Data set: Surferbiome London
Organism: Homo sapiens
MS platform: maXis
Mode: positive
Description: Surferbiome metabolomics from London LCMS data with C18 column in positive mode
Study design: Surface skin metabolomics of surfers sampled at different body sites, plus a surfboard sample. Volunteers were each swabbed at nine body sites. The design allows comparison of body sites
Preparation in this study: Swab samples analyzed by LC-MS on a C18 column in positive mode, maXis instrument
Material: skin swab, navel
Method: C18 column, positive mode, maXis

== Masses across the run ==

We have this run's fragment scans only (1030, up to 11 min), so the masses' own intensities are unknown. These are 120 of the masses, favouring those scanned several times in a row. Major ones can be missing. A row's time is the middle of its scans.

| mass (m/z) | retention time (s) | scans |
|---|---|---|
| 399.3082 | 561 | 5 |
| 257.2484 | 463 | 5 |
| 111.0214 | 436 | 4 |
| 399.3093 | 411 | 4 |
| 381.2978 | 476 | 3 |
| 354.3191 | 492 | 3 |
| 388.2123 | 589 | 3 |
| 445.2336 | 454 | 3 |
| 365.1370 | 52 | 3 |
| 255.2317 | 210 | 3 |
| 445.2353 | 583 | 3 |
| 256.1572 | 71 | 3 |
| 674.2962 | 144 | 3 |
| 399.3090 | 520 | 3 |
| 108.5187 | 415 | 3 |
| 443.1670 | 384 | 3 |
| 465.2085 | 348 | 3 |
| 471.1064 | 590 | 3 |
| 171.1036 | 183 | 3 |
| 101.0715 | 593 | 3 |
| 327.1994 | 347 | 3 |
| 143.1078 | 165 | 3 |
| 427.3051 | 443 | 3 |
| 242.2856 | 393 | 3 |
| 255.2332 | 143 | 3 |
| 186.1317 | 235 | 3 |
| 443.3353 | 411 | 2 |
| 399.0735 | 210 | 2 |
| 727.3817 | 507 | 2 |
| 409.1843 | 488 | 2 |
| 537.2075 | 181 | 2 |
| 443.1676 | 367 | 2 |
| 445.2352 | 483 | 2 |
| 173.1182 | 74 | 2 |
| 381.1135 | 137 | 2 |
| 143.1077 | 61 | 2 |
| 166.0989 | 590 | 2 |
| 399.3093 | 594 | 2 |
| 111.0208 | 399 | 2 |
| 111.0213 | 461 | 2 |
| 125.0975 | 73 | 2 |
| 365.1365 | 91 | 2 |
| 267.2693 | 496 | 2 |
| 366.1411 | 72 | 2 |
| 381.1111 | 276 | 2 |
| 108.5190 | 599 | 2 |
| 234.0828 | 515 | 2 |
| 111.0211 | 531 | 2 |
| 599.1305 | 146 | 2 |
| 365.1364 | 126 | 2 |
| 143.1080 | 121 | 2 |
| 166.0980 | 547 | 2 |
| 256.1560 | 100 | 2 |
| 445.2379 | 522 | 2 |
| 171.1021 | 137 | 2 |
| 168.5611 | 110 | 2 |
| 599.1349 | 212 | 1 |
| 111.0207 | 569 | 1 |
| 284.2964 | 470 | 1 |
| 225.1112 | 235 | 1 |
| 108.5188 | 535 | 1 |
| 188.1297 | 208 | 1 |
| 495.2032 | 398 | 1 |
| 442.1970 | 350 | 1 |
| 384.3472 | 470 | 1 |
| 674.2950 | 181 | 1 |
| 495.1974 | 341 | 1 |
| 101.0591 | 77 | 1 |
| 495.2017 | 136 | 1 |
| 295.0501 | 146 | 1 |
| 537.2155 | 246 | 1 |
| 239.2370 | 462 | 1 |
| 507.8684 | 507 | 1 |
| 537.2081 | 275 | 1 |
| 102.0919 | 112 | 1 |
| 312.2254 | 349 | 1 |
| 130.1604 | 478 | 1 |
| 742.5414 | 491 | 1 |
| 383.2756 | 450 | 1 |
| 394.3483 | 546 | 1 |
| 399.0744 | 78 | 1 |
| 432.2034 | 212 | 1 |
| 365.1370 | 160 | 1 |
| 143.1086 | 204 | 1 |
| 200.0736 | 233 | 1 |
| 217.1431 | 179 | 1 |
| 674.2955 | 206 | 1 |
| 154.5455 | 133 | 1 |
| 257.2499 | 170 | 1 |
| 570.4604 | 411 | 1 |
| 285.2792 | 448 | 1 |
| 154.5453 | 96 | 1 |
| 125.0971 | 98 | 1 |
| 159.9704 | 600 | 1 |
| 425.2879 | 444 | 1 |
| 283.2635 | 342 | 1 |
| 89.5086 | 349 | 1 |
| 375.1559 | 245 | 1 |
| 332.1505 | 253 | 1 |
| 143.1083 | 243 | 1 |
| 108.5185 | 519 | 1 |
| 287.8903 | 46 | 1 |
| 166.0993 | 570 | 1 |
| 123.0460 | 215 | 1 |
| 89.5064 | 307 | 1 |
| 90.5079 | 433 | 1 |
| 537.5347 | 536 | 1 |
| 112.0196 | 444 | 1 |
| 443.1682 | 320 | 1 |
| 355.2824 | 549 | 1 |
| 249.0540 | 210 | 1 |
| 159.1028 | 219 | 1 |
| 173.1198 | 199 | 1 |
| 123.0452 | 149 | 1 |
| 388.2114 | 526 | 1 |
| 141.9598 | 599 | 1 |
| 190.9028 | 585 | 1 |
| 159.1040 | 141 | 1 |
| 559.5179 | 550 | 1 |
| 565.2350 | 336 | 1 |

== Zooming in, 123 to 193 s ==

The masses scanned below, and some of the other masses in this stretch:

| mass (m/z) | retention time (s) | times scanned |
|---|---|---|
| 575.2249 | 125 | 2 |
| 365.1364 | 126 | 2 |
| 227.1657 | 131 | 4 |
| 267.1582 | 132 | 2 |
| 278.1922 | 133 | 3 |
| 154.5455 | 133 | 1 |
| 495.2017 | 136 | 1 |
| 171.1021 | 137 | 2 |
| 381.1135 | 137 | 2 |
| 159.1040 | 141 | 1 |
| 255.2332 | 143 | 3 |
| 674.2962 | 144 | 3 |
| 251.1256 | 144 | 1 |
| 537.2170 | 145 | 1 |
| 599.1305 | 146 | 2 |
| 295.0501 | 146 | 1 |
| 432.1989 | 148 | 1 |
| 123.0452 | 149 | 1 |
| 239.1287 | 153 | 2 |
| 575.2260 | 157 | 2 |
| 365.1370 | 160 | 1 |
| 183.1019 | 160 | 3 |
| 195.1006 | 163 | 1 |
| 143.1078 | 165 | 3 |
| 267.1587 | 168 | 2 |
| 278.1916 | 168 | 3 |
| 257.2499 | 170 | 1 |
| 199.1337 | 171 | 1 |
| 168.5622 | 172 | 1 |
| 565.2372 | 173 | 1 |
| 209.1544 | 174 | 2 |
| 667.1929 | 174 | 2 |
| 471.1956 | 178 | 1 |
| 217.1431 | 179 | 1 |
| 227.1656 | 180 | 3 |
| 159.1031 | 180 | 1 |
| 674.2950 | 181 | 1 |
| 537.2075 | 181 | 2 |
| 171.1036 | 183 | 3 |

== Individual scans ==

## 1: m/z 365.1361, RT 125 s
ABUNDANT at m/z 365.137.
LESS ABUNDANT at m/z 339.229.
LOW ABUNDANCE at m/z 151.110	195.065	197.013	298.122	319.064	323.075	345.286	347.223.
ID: Tentative composition C20H22NaO5+. Another ion of the same compound would help confirm this.

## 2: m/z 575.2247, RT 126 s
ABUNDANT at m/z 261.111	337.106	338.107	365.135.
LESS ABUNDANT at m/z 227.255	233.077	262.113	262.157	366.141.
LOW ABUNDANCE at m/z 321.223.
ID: Likely formula C31H36O9 ([M+Na]+, ion C31H36NaO9+). (p = 0.75).
Peak formulas, by exact mass:
- m/z 233.077 C11H14NaO4+
- m/z 261.111 C15H17O4+
- m/z 337.106 C20H17O5+

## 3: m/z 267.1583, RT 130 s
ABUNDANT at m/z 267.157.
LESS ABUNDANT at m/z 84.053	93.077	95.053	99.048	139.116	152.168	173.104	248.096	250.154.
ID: Formula: undetermined. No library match.

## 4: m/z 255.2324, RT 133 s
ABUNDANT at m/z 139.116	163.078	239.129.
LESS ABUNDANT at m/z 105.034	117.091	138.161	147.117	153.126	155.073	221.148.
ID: Tentative composition C16H31O2+. Much of the strong signal is not assigned to this ion.

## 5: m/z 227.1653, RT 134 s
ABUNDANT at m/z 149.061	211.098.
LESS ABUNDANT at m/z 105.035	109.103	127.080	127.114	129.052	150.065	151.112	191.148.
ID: Tentative composition C13H23O3+. The call may need more than this one scan. Much of the strong signal is not assigned to this ion.

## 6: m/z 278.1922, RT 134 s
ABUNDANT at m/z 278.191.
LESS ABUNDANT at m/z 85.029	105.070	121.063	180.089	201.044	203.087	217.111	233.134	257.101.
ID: Precursor loses C2H7N to 233.134. Small ions: 105.070 C8H9+. Formula: undetermined. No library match.

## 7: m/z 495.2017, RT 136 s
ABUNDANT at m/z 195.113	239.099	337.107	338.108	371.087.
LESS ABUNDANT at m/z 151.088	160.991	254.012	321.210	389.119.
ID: Formula: undetermined. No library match.

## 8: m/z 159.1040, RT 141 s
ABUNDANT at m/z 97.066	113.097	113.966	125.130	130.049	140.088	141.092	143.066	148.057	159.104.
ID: Precursor loses H2O to 141.092, CH2O2 to 113.097. Formula: undetermined. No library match.

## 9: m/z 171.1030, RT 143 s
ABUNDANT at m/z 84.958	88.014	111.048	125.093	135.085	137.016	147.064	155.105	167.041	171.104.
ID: Formula: undetermined. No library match.

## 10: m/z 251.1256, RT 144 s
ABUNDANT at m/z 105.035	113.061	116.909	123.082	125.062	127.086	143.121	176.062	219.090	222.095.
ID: Tentative composition C12H20NaO4+. Another ion of the same compound would help confirm this. Much of the strong signal is not assigned to this ion.

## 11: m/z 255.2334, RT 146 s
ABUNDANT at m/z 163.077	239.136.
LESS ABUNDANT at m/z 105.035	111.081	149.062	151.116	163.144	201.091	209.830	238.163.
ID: Tentative composition C16H31O2+. The call may need more than this one scan. Much of the strong signal is not assigned to this ion.

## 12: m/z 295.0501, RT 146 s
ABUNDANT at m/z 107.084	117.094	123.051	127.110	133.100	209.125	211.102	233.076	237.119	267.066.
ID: Formula: undetermined. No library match.

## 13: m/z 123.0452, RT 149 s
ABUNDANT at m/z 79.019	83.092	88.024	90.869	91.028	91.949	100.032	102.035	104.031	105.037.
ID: Formula: undetermined. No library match.

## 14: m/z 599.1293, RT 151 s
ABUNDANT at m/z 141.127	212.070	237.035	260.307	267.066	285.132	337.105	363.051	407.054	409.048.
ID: Small ions: 141.127 C9H17O+. Formula: undetermined. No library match.

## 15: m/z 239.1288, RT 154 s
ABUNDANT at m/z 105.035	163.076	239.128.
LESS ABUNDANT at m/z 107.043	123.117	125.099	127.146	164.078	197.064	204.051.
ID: Likely formula C13H18O4 ([M+H]+, ion C13H19O4+).

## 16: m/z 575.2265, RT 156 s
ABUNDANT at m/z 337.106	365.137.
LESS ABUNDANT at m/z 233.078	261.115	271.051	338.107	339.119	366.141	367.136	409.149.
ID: Likely formula C31H36O9 ([M+Na]+, ion C31H36NaO9+). A better scan would help confirm this. (p = 0.74).
Peak formulas, by exact mass:
- m/z 233.078 C11H14NaO4+
- m/z 337.106 C20H17O5+
- m/z 339.119 C18H20NaO5+
- m/z 409.149 C20H25O9+

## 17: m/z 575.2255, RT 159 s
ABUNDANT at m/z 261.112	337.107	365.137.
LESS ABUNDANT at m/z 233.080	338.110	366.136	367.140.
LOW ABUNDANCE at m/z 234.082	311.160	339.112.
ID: Likely formula C31H36O9 ([M+Na]+, ion C31H36NaO9+). (p = 0.74).
Peak formulas, by exact mass:
- m/z 233.080 C13H13O4+
- m/z 261.112 C15H17O4+
- m/z 311.160 C18H24NaO3+
- m/z 337.107 C20H17O5+

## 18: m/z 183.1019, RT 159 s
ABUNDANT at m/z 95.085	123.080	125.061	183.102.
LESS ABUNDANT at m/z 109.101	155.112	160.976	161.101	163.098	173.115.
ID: The ion is C10H15O3+.

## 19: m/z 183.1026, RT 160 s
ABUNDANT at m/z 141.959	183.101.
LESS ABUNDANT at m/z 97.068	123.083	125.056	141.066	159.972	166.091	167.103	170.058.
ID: The ion is C10H15O3+. A better scan would help confirm this. Much of the strong signal is not assigned to this ion.

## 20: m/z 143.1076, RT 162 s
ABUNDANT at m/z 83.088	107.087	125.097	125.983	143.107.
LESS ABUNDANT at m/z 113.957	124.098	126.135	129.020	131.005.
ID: Likely formula C8H14O2 ([M+H]+, ion C8H15O2+).

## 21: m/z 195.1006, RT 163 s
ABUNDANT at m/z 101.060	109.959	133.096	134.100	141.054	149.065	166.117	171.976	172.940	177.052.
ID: Small ions: 141.054 C7H9O3+, 101.060 C5H9O2+. Formula: undetermined. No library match.

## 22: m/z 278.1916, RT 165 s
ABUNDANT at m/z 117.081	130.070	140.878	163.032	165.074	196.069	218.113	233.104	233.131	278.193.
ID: Precursor loses C2H7N to 233.131. Formula: undetermined. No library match.

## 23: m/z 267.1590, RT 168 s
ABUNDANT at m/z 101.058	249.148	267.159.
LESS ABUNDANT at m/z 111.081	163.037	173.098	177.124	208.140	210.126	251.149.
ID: The ion is C15H23O4+. Much of the strong signal is not assigned to this ion.

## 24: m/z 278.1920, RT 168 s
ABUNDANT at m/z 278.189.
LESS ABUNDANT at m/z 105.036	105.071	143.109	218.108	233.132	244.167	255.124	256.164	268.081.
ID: Tentative composition C20H24N+. A better scan would help confirm this. Much of the strong signal is not assigned to this ion.

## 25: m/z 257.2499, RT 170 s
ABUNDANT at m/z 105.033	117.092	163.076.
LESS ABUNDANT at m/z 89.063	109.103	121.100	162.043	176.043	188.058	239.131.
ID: Formula: undetermined. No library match.

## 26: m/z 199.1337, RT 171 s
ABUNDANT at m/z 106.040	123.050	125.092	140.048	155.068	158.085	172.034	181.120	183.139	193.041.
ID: Tentative composition C11H19O3+. The call may need more than this one scan. Much of the strong signal is not assigned to this ion.

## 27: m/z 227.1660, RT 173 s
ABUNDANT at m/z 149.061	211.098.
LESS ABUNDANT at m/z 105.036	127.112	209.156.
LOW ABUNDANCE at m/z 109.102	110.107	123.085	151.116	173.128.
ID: Tentative composition C13H23O3+. A better scan would help confirm this. Much of the strong signal is not assigned to this ion.

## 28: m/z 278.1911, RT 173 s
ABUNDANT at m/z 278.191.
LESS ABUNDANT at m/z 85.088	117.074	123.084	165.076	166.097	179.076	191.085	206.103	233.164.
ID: Tentative composition C20H24N+. Much of the strong signal is not assigned to this ion.

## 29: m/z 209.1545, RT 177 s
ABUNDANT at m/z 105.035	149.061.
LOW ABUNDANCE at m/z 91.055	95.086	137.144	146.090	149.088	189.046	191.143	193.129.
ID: Tentative composition C13H21O2+. Much of the strong signal is not assigned to this ion.

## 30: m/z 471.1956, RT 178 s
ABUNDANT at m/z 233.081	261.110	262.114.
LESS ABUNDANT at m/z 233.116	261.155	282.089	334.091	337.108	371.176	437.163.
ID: Formula candidates: C25H31N2O5S+, score 0.11. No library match.

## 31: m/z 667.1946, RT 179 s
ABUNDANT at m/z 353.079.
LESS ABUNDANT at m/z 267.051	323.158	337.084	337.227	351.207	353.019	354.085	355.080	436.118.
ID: Formula candidates: C24H35N4O18+, score 0.12. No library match.

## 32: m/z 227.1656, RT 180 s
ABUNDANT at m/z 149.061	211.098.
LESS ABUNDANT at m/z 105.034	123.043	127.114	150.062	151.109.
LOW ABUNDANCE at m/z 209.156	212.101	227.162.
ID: The ion is C13H23O3+. A better scan would help confirm this. Much of the strong signal is not assigned to this ion.

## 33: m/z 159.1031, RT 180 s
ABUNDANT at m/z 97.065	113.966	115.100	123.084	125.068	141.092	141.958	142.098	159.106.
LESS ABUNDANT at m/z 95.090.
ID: Precursor loses H2O to 141.092. Small ions: 97.065 C6H9O+. Formula: undetermined. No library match.

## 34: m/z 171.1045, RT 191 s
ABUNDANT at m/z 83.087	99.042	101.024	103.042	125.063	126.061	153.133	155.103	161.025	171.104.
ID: Precursor loses C5H8 to 103.042. Formula: undetermined. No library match.

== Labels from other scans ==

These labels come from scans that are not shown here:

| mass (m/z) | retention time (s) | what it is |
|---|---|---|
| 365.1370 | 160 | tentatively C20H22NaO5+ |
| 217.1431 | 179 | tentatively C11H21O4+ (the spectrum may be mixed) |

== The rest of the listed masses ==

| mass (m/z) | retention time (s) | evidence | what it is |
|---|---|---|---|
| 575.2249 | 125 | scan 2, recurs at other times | probably C31H36O9 [M+Na]+ (perhaps background, or a peak's tail) |
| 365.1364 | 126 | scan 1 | tentatively C20H22NaO5+ |
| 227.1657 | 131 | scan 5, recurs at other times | tentatively C13H23O3+ (the spectrum may be mixed) (perhaps background, or a peak's tail) |
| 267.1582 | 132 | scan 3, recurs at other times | unknown (perhaps background, or a peak's tail) |
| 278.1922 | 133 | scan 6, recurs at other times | unknown (perhaps background, or a peak's tail) |
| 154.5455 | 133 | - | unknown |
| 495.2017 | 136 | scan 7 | unknown |
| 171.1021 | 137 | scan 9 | unknown |
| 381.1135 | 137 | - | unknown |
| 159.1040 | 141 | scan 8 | unknown |
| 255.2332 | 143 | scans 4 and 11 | tentatively C16H31O2+ (the spectrum may be mixed) |
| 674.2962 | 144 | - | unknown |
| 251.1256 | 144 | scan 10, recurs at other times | tentatively C12H20NaO4+ (the spectrum may be mixed) (perhaps background, or a peak's tail) |
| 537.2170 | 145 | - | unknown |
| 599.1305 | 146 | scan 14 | unknown |
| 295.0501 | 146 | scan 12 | unknown |
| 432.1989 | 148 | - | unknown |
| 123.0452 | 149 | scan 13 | unknown |
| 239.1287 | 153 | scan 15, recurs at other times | probably C13H18O4 [M+H]+ (perhaps background, or a peak's tail) |
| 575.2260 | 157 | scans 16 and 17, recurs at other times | probably C31H36O9 [M+Na]+ (perhaps background, or a peak's tail) |
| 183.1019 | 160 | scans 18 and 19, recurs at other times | probably C10H15O3+ (perhaps background, or a peak's tail) |
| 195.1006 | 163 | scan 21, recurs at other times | unknown (perhaps background, or a peak's tail) |
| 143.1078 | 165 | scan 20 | probably C8H14O2 [M+H]+ |
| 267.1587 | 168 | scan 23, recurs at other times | probably C15H23O4+ (the spectrum may be mixed) (perhaps background, or a peak's tail) |
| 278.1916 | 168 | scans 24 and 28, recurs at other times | tentatively C20H24N+ (the spectrum may be mixed) (perhaps background, or a peak's tail) |
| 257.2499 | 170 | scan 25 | unknown |
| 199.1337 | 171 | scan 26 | tentatively C11H19O3+ (the spectrum may be mixed) |
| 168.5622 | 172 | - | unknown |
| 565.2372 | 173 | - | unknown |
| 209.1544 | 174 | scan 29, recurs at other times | tentatively C13H21O2+ (the spectrum may be mixed) (perhaps background, or a peak's tail) |
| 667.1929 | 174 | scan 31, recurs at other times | unknown (perhaps background, or a peak's tail) |
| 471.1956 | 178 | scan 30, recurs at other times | unknown (perhaps background, or a peak's tail) |
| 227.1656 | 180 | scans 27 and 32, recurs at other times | tentatively C13H23O3+ (the spectrum may be mixed) (perhaps background, or a peak's tail) |
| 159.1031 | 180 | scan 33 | unknown |
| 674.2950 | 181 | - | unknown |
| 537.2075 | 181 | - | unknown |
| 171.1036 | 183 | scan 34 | unknown |